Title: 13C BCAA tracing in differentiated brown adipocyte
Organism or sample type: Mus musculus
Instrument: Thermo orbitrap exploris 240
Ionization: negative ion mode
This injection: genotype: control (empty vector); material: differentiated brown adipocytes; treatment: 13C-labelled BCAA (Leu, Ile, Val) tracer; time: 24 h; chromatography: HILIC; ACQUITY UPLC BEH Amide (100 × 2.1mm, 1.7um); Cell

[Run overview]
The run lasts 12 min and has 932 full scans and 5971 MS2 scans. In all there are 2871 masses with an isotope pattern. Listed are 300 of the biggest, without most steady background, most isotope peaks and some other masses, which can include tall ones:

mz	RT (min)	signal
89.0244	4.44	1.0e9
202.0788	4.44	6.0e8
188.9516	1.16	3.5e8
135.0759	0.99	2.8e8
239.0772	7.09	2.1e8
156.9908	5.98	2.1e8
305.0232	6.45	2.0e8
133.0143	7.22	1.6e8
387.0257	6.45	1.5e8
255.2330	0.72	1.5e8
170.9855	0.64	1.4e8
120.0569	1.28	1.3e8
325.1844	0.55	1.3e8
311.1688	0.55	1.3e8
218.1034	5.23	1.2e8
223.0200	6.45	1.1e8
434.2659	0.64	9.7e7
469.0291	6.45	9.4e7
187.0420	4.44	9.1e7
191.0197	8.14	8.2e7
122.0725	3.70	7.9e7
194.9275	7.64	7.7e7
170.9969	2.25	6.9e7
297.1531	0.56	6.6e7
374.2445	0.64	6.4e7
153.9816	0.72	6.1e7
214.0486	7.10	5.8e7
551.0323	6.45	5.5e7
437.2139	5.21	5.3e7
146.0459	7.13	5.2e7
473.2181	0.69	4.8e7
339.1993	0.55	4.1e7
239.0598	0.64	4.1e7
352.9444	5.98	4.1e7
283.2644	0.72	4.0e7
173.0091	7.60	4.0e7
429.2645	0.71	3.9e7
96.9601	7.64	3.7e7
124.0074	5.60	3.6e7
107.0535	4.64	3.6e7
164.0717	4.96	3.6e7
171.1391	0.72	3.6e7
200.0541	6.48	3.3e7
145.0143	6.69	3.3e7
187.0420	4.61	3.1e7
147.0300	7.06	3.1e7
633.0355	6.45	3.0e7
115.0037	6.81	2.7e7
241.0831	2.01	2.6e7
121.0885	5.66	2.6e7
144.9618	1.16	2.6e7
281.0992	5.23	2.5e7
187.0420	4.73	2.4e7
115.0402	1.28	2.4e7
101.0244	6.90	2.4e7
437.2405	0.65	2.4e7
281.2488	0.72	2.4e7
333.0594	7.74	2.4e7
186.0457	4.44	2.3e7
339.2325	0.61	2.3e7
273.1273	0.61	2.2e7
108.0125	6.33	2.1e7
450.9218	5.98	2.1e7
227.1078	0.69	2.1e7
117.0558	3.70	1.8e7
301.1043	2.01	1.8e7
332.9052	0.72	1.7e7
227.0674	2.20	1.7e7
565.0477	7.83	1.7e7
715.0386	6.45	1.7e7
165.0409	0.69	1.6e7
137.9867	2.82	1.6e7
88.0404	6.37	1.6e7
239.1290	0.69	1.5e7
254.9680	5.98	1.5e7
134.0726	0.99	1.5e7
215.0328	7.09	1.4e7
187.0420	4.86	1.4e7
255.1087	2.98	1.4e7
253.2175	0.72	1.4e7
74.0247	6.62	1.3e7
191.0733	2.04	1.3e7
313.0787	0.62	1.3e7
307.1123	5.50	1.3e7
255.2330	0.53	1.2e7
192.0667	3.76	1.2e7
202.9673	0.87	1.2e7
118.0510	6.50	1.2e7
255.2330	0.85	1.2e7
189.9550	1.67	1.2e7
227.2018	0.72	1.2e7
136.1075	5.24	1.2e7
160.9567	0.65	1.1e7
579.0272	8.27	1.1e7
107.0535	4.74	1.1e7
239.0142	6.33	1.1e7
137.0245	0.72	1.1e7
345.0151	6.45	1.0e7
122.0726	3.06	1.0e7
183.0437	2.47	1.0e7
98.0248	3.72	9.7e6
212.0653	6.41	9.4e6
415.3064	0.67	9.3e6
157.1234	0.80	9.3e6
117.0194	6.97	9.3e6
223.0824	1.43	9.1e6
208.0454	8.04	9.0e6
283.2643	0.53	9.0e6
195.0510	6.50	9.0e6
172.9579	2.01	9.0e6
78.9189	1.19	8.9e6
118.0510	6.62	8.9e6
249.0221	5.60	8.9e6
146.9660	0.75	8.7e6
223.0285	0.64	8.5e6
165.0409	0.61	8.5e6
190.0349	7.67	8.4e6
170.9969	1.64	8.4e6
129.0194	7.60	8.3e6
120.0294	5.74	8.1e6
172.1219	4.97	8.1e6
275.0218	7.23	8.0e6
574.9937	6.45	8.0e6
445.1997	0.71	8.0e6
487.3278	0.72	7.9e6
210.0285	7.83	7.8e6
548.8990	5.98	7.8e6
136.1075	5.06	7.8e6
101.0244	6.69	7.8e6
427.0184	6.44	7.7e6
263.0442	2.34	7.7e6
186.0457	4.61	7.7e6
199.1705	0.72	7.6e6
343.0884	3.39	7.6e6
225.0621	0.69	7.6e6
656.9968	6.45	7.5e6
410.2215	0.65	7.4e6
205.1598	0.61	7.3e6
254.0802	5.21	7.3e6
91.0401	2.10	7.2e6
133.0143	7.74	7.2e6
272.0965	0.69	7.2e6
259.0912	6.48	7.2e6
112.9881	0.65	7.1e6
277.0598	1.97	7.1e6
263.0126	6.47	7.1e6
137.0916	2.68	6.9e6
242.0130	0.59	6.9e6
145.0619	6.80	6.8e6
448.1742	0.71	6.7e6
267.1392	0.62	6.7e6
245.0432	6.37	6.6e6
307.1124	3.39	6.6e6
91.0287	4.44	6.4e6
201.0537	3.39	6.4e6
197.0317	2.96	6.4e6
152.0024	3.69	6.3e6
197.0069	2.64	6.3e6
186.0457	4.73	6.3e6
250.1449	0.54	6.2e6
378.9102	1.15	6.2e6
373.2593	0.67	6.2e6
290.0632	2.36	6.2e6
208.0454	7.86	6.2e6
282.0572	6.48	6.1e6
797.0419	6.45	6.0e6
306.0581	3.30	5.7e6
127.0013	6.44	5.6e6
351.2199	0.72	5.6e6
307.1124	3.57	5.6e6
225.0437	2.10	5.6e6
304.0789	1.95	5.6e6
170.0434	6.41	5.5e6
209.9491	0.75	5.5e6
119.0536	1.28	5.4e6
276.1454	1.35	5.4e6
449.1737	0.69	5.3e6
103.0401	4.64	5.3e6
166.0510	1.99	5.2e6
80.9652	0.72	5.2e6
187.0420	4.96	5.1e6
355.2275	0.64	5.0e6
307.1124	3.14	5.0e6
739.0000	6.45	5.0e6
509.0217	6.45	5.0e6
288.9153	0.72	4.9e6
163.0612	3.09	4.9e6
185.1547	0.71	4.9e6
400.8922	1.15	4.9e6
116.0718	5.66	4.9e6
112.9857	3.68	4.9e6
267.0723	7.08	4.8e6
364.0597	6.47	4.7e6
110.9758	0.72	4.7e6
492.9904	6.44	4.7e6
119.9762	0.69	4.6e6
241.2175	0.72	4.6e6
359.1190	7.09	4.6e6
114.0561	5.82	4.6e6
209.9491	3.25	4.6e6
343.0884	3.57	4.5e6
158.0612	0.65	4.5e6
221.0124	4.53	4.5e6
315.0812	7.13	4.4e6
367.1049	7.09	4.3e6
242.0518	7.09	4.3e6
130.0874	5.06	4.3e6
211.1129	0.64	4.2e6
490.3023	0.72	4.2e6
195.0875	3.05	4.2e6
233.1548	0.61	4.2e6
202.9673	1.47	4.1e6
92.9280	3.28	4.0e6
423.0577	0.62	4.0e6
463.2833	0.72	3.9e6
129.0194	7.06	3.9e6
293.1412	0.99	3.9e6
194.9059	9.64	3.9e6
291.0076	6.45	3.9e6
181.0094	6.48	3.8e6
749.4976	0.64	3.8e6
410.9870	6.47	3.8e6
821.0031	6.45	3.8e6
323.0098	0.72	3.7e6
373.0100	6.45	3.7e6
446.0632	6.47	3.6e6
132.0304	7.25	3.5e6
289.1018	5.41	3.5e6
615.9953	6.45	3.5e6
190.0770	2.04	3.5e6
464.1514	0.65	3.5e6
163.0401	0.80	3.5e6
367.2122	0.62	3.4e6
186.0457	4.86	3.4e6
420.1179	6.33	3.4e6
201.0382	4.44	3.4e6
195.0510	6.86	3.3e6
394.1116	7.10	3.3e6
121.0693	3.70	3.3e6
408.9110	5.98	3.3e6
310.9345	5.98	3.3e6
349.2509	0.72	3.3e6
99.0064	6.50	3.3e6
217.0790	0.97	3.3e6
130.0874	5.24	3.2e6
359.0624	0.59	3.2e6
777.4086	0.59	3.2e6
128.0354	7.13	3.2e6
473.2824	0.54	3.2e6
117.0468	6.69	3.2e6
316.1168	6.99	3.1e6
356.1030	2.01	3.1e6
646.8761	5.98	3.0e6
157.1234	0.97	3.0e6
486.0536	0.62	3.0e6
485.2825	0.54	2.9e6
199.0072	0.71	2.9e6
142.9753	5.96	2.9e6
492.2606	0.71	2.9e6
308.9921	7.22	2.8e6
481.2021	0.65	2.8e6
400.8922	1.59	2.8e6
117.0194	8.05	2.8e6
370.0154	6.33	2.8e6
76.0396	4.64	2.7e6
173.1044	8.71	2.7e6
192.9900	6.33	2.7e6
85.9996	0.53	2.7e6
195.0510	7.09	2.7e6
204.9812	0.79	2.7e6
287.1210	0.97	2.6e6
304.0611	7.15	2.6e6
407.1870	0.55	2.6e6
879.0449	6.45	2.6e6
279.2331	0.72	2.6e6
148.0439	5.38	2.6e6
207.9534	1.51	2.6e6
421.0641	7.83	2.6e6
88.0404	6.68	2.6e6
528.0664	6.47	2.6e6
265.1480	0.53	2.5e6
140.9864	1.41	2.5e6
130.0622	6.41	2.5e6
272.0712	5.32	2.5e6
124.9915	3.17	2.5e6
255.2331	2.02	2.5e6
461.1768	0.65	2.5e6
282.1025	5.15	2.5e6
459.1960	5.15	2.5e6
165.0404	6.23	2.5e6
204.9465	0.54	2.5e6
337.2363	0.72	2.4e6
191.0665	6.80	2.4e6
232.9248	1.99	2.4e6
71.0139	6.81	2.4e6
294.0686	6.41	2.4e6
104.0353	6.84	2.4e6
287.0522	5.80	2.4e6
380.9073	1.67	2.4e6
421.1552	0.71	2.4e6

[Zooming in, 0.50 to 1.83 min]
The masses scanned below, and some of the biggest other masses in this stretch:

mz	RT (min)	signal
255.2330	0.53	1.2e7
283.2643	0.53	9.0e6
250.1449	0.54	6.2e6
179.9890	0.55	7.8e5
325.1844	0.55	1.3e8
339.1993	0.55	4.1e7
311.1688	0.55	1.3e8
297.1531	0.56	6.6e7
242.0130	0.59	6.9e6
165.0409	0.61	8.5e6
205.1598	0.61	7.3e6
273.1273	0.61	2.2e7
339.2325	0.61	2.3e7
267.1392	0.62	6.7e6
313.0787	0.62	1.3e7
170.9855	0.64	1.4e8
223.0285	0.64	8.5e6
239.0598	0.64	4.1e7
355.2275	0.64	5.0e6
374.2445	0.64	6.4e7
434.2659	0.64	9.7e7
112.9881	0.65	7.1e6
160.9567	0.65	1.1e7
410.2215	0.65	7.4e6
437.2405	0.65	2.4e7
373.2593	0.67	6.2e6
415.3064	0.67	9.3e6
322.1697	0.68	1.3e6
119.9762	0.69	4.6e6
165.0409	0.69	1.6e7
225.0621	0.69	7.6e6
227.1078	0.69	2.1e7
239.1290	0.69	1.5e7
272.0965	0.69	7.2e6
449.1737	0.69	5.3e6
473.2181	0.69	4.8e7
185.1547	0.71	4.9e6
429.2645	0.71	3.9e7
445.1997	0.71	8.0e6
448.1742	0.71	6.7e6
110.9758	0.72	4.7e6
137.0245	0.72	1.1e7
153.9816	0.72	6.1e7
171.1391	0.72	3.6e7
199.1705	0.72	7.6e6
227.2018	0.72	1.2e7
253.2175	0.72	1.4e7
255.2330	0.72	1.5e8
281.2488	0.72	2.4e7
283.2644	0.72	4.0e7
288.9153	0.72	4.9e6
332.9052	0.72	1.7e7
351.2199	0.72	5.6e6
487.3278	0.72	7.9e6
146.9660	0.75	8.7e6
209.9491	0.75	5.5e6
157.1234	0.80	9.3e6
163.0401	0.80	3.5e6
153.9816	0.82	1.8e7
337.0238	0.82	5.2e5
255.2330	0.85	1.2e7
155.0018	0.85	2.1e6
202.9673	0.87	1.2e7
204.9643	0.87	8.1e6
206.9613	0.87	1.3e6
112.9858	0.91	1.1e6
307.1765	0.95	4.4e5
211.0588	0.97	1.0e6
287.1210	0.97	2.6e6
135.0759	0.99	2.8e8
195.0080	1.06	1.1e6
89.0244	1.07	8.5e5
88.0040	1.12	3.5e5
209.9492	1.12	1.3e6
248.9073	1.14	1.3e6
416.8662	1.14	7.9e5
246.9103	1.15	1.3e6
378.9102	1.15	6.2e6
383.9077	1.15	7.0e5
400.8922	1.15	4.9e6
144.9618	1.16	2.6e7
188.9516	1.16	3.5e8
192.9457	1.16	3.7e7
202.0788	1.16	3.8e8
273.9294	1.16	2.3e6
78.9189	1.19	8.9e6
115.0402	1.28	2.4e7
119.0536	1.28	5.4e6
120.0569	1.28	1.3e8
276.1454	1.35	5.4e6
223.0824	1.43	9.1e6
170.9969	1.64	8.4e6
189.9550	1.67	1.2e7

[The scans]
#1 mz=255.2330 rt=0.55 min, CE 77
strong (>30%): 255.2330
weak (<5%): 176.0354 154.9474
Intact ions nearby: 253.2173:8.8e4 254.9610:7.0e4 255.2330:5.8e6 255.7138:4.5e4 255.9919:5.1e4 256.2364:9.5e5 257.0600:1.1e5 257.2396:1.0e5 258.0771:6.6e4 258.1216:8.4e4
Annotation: Ion formula C16H31O2-; adduct and structure open. A better scan would help confirm this.

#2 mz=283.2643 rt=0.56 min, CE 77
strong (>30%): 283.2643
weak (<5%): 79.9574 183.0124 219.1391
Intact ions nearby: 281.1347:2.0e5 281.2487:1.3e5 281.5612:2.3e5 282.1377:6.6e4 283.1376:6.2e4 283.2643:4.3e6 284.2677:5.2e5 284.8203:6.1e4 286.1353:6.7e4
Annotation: Tentative composition C18H35O2-. A better scan would help confirm this.

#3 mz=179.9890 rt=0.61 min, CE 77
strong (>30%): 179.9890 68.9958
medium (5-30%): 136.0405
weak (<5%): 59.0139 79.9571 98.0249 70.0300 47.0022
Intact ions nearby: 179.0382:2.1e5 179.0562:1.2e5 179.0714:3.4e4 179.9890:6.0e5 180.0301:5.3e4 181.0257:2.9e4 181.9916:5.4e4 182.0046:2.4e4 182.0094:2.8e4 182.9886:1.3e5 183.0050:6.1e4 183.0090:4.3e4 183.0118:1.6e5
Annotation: Unknown.

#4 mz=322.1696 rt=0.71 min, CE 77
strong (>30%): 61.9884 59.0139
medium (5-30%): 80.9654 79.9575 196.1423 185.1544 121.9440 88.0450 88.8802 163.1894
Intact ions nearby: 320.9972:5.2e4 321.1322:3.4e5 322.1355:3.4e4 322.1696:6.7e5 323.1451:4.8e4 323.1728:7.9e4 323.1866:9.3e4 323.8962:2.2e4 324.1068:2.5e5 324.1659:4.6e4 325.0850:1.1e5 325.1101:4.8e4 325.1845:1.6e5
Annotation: Candidate ion formulas, none certain: C14H28NO5S-, score 0.82. If C14H28NO5S-: fragments: 185.1544 C11H21O2-, 80.9654 HO3S-, 59.0139 C2H3O2-.

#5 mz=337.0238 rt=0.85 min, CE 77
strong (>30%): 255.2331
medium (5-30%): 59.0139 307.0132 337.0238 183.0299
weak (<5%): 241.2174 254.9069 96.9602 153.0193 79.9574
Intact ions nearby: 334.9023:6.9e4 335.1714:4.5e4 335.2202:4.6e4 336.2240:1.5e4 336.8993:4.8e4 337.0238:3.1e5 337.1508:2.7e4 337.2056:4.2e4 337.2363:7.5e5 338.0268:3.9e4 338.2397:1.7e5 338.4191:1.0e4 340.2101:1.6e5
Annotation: Small ions: 59.0139 C2H3O2-. The spectrum may be mixed.

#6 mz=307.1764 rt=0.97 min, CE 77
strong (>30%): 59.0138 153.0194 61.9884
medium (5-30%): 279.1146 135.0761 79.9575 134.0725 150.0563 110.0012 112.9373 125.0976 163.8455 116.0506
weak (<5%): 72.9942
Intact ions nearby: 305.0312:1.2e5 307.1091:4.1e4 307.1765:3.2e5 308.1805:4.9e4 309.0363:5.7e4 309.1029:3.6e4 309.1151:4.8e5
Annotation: Small ions: 134.0725 C7H8N3-, 125.0976 C8H13O-, 116.0506 C8H6N-, 59.0138 C2H3O2-.

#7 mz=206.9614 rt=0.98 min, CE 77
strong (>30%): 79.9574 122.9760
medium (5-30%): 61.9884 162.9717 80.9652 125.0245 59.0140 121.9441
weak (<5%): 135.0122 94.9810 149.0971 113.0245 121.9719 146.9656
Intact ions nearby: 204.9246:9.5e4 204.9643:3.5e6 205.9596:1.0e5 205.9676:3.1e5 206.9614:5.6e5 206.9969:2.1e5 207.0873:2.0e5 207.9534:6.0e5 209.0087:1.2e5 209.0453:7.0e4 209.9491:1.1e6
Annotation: Reads as inorganic or metal-containing ion. Estimated probability 0.80.

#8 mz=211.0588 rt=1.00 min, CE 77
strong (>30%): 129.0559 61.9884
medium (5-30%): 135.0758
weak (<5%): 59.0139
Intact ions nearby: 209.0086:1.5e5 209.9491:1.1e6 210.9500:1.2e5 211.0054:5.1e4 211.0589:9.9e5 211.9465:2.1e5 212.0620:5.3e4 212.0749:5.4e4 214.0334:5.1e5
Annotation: Tentative composition C10H11O5-. Estimated probability 0.77.
Peaks: 129.0559 C6H9O3- loss of C4H2O2

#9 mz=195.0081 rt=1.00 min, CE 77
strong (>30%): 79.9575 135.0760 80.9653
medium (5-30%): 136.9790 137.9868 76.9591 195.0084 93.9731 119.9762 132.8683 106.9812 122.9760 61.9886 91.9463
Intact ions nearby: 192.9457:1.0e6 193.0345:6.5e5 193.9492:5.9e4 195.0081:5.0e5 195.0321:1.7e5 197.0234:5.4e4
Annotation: Likely formula C4H8N2O5S ([M-H]-, ion C4H7N2O5S-). Estimated probability 0.87.
Peaks: 195.0084 C4H7N2O5S- precursor | 137.9868 C2H4NO4S- loss of C2H3NO | 122.9760 C2H3O4S- loss of C2H4N2O | 119.9762 C2H2NO3S- loss of C2H5NO2 | 106.9812 C2H3O3S- loss of C2H4N2O2 | 80.9653 HO3S- loss of C4H6N2O2

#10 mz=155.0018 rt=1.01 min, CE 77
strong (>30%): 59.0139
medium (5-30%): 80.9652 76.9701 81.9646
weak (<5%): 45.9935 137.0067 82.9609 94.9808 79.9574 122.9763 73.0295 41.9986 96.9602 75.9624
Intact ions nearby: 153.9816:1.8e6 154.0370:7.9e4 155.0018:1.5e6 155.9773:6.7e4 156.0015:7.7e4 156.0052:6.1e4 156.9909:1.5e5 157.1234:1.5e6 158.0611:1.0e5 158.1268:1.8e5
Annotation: Tentative composition C3H7O5S-. This spectrum alone may not be enough to confirm it. Estimated probability 0.84.
Peaks: 80.9652 HO3S- loss of C3H6O2 | 76.9701 CHO2S- loss of C2H6O3 | 59.0139 C2H3O2- loss of CH4O3S

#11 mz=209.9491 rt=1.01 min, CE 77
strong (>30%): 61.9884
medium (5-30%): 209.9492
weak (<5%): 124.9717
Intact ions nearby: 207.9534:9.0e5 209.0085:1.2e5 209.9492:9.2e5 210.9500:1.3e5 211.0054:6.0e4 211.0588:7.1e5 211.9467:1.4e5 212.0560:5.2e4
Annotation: Reads as inorganic or metal-containing ion. A better scan would help confirm this. Estimated probability 0.78.

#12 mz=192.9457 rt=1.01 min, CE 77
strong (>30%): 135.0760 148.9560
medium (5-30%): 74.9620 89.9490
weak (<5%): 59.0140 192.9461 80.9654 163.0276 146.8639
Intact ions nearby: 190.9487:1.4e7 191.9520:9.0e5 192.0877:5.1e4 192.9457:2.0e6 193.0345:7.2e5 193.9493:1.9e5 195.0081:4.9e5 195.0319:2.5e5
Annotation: Reads as inorganic or metal-containing ion. Estimated probability 0.80.

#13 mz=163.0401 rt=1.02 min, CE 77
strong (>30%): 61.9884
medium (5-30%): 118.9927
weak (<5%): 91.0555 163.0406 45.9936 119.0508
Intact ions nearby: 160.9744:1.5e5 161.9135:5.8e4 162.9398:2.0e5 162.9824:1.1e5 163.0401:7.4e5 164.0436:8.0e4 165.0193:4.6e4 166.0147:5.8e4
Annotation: Ion formula C9H7O3-; adduct and structure open. Some main peaks are unassigned, so the spectrum may be mixed.

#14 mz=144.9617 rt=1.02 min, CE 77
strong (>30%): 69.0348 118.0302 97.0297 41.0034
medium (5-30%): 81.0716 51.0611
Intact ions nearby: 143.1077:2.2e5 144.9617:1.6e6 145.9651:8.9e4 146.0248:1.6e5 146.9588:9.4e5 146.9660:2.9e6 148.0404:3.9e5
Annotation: Ion formula C6H3Cl2-; adduct and structure open. May be an in-source fragment. Some main peaks are unassigned, so the spectrum may be mixed.

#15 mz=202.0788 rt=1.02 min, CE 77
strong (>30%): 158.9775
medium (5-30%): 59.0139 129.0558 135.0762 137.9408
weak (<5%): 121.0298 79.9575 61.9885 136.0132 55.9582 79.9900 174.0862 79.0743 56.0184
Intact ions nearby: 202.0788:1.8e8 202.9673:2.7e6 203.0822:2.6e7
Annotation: Not annotated.

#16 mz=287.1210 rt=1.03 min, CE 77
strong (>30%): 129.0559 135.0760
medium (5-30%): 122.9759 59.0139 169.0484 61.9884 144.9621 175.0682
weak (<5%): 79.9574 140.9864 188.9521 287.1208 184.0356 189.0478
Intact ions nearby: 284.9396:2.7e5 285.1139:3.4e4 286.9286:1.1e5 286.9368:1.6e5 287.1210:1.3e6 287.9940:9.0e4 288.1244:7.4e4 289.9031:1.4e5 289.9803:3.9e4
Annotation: Small ions: 129.0559 C6H9O3-, 59.0139 C2H3O2-.

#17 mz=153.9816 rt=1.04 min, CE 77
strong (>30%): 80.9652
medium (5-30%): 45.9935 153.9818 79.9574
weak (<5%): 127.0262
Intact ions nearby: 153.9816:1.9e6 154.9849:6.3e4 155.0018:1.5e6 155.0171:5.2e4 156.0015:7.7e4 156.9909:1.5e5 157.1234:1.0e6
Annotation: [M-H]- of C2H5NO5S, probably 2-nitroethanesulfonic acid, O=[N+]([O-])CCS(=O)(=O)O. Estimated probability 0.80. Likely class: Organic sulfonic acids and derivatives.
Ranked candidates for C2H5NO5S [M-H]-: 2-nitroethanesulfonic acid, O=[N+]([O-])CCS(=O)(=O)O (0.80) | not listed (0.20)
Peaks: 153.9818 C2H4NO5S- precursor | 80.9652 HO3S- loss of C2H3NO2

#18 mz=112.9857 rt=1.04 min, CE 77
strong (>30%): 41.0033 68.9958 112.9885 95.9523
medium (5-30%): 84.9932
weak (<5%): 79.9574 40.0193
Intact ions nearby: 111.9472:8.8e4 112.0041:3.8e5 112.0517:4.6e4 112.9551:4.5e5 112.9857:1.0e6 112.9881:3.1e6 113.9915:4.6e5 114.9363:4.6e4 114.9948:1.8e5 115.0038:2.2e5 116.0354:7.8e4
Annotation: Neutral losses: CO2 to 68.9958. Small ions: 41.0033 C2HO-.

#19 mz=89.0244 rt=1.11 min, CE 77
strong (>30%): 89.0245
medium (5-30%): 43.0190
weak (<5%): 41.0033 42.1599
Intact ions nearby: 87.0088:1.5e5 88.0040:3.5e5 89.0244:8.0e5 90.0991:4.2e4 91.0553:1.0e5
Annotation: Ion formula C3H5O3-; adduct and structure open. Estimated probability 1.00.
Peaks: 89.0245 C3H5O3- precursor | 43.0190 C2H3O- loss of CH2O2 | 41.0033 C2HO- loss of CH4O2

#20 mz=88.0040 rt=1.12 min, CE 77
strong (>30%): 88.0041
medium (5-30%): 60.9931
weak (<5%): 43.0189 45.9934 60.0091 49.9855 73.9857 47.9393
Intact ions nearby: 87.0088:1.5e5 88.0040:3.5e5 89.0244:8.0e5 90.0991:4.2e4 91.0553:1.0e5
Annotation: [M-H]- of C2H3NO3; best candidate, uncertain: Oxamic acid, NC(=O)C(=O)O. Estimated probability 0.54.
Ranked candidates for C2H3NO3 [M-H]-: Oxamic acid, NC(=O)C(=O)O (0.54) | 2-(hydroxyimino)acetic acid, O=C(O)C=NO (0.09) | 1-nitroethanone, CC(=O)[N+](=O)[O-] (0.05) | not listed (0.32)
Peaks: 88.0041 C2H2NO3- precursor | 60.9931 CHO3- loss of HCN | 60.0091 CH2NO2- loss of CO

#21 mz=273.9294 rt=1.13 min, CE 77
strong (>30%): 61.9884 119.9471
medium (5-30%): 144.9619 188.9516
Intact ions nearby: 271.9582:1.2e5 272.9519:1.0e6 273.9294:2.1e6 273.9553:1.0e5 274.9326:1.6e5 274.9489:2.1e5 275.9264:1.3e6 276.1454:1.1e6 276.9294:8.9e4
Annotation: Reads as inorganic or metal-containing ion. Estimated probability 0.80.

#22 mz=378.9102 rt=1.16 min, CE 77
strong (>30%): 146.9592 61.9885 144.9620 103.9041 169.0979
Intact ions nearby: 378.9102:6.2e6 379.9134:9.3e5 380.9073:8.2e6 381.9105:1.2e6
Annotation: Reads as inorganic or metal-containing ion. Estimated probability 0.65.

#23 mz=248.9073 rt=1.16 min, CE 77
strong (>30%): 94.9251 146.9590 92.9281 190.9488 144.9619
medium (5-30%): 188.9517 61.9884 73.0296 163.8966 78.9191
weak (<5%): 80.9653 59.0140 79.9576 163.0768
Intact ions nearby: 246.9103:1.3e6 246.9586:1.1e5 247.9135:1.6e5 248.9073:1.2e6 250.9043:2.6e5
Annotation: Reads as inorganic or metal-containing ion. Estimated probability 0.80.

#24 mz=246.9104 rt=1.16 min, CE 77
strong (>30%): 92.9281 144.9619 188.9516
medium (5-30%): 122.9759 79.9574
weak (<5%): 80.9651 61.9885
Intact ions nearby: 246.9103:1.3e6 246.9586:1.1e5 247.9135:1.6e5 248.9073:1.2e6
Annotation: Reads as inorganic or metal-containing ion. Estimated probability 0.80.

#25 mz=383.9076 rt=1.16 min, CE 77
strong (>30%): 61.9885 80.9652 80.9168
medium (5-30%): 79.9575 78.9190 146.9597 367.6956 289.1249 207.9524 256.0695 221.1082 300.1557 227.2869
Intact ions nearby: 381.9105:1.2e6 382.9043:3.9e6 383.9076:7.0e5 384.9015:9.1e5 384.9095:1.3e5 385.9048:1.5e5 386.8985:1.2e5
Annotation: Reads as inorganic or metal-containing ion. Estimated probability 0.80.

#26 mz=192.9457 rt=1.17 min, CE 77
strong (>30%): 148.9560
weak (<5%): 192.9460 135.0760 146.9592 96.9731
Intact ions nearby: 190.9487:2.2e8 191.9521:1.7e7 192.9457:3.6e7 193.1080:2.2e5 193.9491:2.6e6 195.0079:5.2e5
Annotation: Reads as inorganic or metal-containing ion. A better scan would help confirm this. Estimated probability 0.78.

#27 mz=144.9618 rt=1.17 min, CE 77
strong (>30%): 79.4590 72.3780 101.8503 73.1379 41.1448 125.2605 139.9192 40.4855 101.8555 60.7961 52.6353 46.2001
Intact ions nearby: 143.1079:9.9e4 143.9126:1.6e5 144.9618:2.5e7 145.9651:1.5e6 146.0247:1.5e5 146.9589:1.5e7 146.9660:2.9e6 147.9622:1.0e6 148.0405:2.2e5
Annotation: Tentative composition C6H3Cl2-. May be an in-source fragment. Some main peaks are unassigned, so the spectrum may be mixed.

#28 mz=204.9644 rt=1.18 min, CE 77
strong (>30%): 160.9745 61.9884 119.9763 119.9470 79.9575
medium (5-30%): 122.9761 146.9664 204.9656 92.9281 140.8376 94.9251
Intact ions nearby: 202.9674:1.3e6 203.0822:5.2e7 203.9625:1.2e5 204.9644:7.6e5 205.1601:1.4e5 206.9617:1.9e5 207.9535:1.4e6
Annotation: Reads as inorganic or metal-containing ion. Estimated probability 0.80.

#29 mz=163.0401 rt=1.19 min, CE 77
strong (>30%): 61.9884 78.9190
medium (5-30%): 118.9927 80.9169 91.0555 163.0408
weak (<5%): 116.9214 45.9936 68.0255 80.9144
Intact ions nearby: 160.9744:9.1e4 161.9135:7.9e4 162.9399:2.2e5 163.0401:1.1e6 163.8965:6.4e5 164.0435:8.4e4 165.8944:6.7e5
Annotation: Ion formula C9H7O3-; adduct and structure open. Some main peaks are unassigned, so the spectrum may be mixed.

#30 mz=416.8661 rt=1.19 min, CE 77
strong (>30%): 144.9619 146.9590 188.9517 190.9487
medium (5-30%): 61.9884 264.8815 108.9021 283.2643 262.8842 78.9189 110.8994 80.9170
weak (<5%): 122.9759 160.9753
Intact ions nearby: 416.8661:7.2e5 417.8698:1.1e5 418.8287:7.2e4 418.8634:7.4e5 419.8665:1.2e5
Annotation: Reads as inorganic or metal-containing ion. Estimated probability 0.80.

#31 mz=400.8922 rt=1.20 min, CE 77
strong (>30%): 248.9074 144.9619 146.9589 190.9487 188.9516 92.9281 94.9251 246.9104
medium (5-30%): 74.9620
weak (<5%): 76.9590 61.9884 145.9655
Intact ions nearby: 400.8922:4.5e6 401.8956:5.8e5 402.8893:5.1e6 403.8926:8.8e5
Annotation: Reads as inorganic or metal-containing ion. Estimated probability 0.80.

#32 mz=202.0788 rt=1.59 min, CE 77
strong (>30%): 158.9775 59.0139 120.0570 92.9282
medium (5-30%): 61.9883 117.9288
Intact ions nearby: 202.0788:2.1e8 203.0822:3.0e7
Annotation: No confident match or formula.

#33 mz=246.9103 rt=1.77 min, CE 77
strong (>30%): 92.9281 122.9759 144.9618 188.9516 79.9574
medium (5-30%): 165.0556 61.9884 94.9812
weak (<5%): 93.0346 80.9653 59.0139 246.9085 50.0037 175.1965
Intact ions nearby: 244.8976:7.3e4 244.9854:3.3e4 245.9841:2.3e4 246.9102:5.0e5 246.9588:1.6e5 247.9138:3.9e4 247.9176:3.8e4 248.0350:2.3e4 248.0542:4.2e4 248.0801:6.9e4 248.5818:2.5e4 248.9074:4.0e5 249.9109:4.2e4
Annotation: Reads as inorganic or metal-containing ion. Estimated probability 0.80.

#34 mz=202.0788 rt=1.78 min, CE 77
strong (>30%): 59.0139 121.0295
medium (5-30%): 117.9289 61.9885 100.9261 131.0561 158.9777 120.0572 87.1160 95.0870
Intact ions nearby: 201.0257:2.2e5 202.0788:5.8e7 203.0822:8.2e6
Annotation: No annotation.

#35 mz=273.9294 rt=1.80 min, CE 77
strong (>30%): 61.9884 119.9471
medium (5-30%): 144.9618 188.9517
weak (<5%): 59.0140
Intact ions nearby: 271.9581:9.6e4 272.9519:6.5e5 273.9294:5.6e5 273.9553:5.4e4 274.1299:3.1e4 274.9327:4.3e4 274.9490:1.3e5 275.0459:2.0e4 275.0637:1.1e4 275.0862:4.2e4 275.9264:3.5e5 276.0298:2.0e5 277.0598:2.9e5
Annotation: Reads as inorganic or metal-containing ion. Estimated probability 0.80.

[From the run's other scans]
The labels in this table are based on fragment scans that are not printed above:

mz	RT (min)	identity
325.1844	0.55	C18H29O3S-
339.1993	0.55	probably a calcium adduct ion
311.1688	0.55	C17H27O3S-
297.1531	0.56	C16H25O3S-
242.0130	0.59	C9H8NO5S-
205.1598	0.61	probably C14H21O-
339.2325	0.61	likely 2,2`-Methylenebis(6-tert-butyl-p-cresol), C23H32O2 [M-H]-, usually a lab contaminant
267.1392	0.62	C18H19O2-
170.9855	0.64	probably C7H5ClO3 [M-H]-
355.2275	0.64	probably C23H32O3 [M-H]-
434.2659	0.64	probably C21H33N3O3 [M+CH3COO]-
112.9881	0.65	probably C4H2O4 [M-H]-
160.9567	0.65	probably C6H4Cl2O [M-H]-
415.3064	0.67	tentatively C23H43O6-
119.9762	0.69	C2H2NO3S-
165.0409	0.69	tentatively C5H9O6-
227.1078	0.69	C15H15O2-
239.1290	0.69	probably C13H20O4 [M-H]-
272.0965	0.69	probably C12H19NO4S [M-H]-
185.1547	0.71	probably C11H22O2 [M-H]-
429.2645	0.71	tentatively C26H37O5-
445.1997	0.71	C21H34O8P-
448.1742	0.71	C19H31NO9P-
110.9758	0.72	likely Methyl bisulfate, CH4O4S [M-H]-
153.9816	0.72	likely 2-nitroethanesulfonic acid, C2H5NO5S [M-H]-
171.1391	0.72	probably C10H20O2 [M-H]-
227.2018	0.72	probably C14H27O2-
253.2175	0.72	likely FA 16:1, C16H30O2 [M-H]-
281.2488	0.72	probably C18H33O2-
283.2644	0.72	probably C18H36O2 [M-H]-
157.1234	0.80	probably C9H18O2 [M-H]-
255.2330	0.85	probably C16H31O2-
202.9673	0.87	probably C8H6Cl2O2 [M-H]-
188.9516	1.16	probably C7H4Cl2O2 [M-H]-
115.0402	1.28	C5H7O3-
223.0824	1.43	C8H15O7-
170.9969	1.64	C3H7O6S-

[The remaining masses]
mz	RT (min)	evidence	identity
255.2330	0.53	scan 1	probably C16H31O2-
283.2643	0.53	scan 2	tentatively C18H35O2-
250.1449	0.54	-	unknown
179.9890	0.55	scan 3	unknown
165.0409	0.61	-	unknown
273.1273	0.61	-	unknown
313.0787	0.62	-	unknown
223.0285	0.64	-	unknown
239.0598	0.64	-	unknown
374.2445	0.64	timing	probably [M-H]- of the molecule that gives 434.2659 (C21H33N3O3)
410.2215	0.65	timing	probably [M+Cl]- of the molecule that gives 434.2659 (C21H33N3O3)
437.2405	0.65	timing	probably [M+NO3]- of the molecule that gives 434.2659 (C21H33N3O3)
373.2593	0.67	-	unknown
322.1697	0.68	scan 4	unknown
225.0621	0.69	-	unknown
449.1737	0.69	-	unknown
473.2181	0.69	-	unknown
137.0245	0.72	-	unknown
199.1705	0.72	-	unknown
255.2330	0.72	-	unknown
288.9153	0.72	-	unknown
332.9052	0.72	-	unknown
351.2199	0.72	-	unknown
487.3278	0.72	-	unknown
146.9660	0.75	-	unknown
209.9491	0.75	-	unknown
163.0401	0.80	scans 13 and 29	probably C9H7O3- (the spectrum may be mixed)
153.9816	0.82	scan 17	likely 2-nitroethanesulfonic acid, C2H5NO5S [M-H]-
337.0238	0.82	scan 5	unknown
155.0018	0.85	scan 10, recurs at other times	tentatively C3H7O5S- (perhaps background, or a peak's tail)
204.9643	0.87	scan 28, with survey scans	probably an isotope peak of 202.9673
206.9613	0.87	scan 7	probably an inorganic or metal-containing ion
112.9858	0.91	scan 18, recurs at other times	unknown (perhaps background, or a peak's tail)
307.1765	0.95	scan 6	unknown
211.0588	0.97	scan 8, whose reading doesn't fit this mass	unknown
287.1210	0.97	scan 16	unknown
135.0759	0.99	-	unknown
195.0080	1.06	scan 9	probably C4H8N2O5S [M-H]-
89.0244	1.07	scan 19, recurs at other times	C3H5O3- (perhaps background, or a peak's tail)
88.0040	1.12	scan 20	tentatively Oxamic acid, C2H3NO3 [M-H]-
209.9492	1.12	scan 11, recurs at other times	probably an inorganic or metal-containing ion (perhaps background, or a peak's tail)
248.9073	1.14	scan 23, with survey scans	probably an isotope peak of 246.9103
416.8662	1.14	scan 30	probably an inorganic or metal-containing ion
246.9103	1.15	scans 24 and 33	probably an inorganic or metal-containing ion
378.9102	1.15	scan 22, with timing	probably [2M-H]- of the molecule that gives 188.9516 (C7H4Cl2O2)
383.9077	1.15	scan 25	probably an inorganic or metal-containing ion
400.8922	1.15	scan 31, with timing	probably [2M+Na-2H]- of the molecule that gives 188.9516 (C7H4Cl2O2)
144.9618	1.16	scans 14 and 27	probably C6H3Cl2- (the spectrum may be mixed)
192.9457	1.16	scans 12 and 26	probably an inorganic or metal-containing ion
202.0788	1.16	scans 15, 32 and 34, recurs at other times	unknown (perhaps background, or a peak's tail)
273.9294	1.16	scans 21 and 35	probably an inorganic or metal-containing ion
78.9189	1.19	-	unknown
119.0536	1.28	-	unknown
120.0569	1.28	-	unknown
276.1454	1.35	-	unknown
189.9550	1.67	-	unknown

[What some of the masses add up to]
- At 0.64 min, 4 masses probably come from one molecule, C21H33N3O3: 434.2659 [M+CH3COO]-, 374.2445 [M-H]-, 410.2215 [M+Cl]- and 437.2405 [M+NO3]-.
- At 1.16 min, 3 masses probably come from one molecule, C7H4Cl2O2: 188.9516 [M-H]-, 378.9102 [2M-H]- and 400.8922 [2M+Na-2H]-.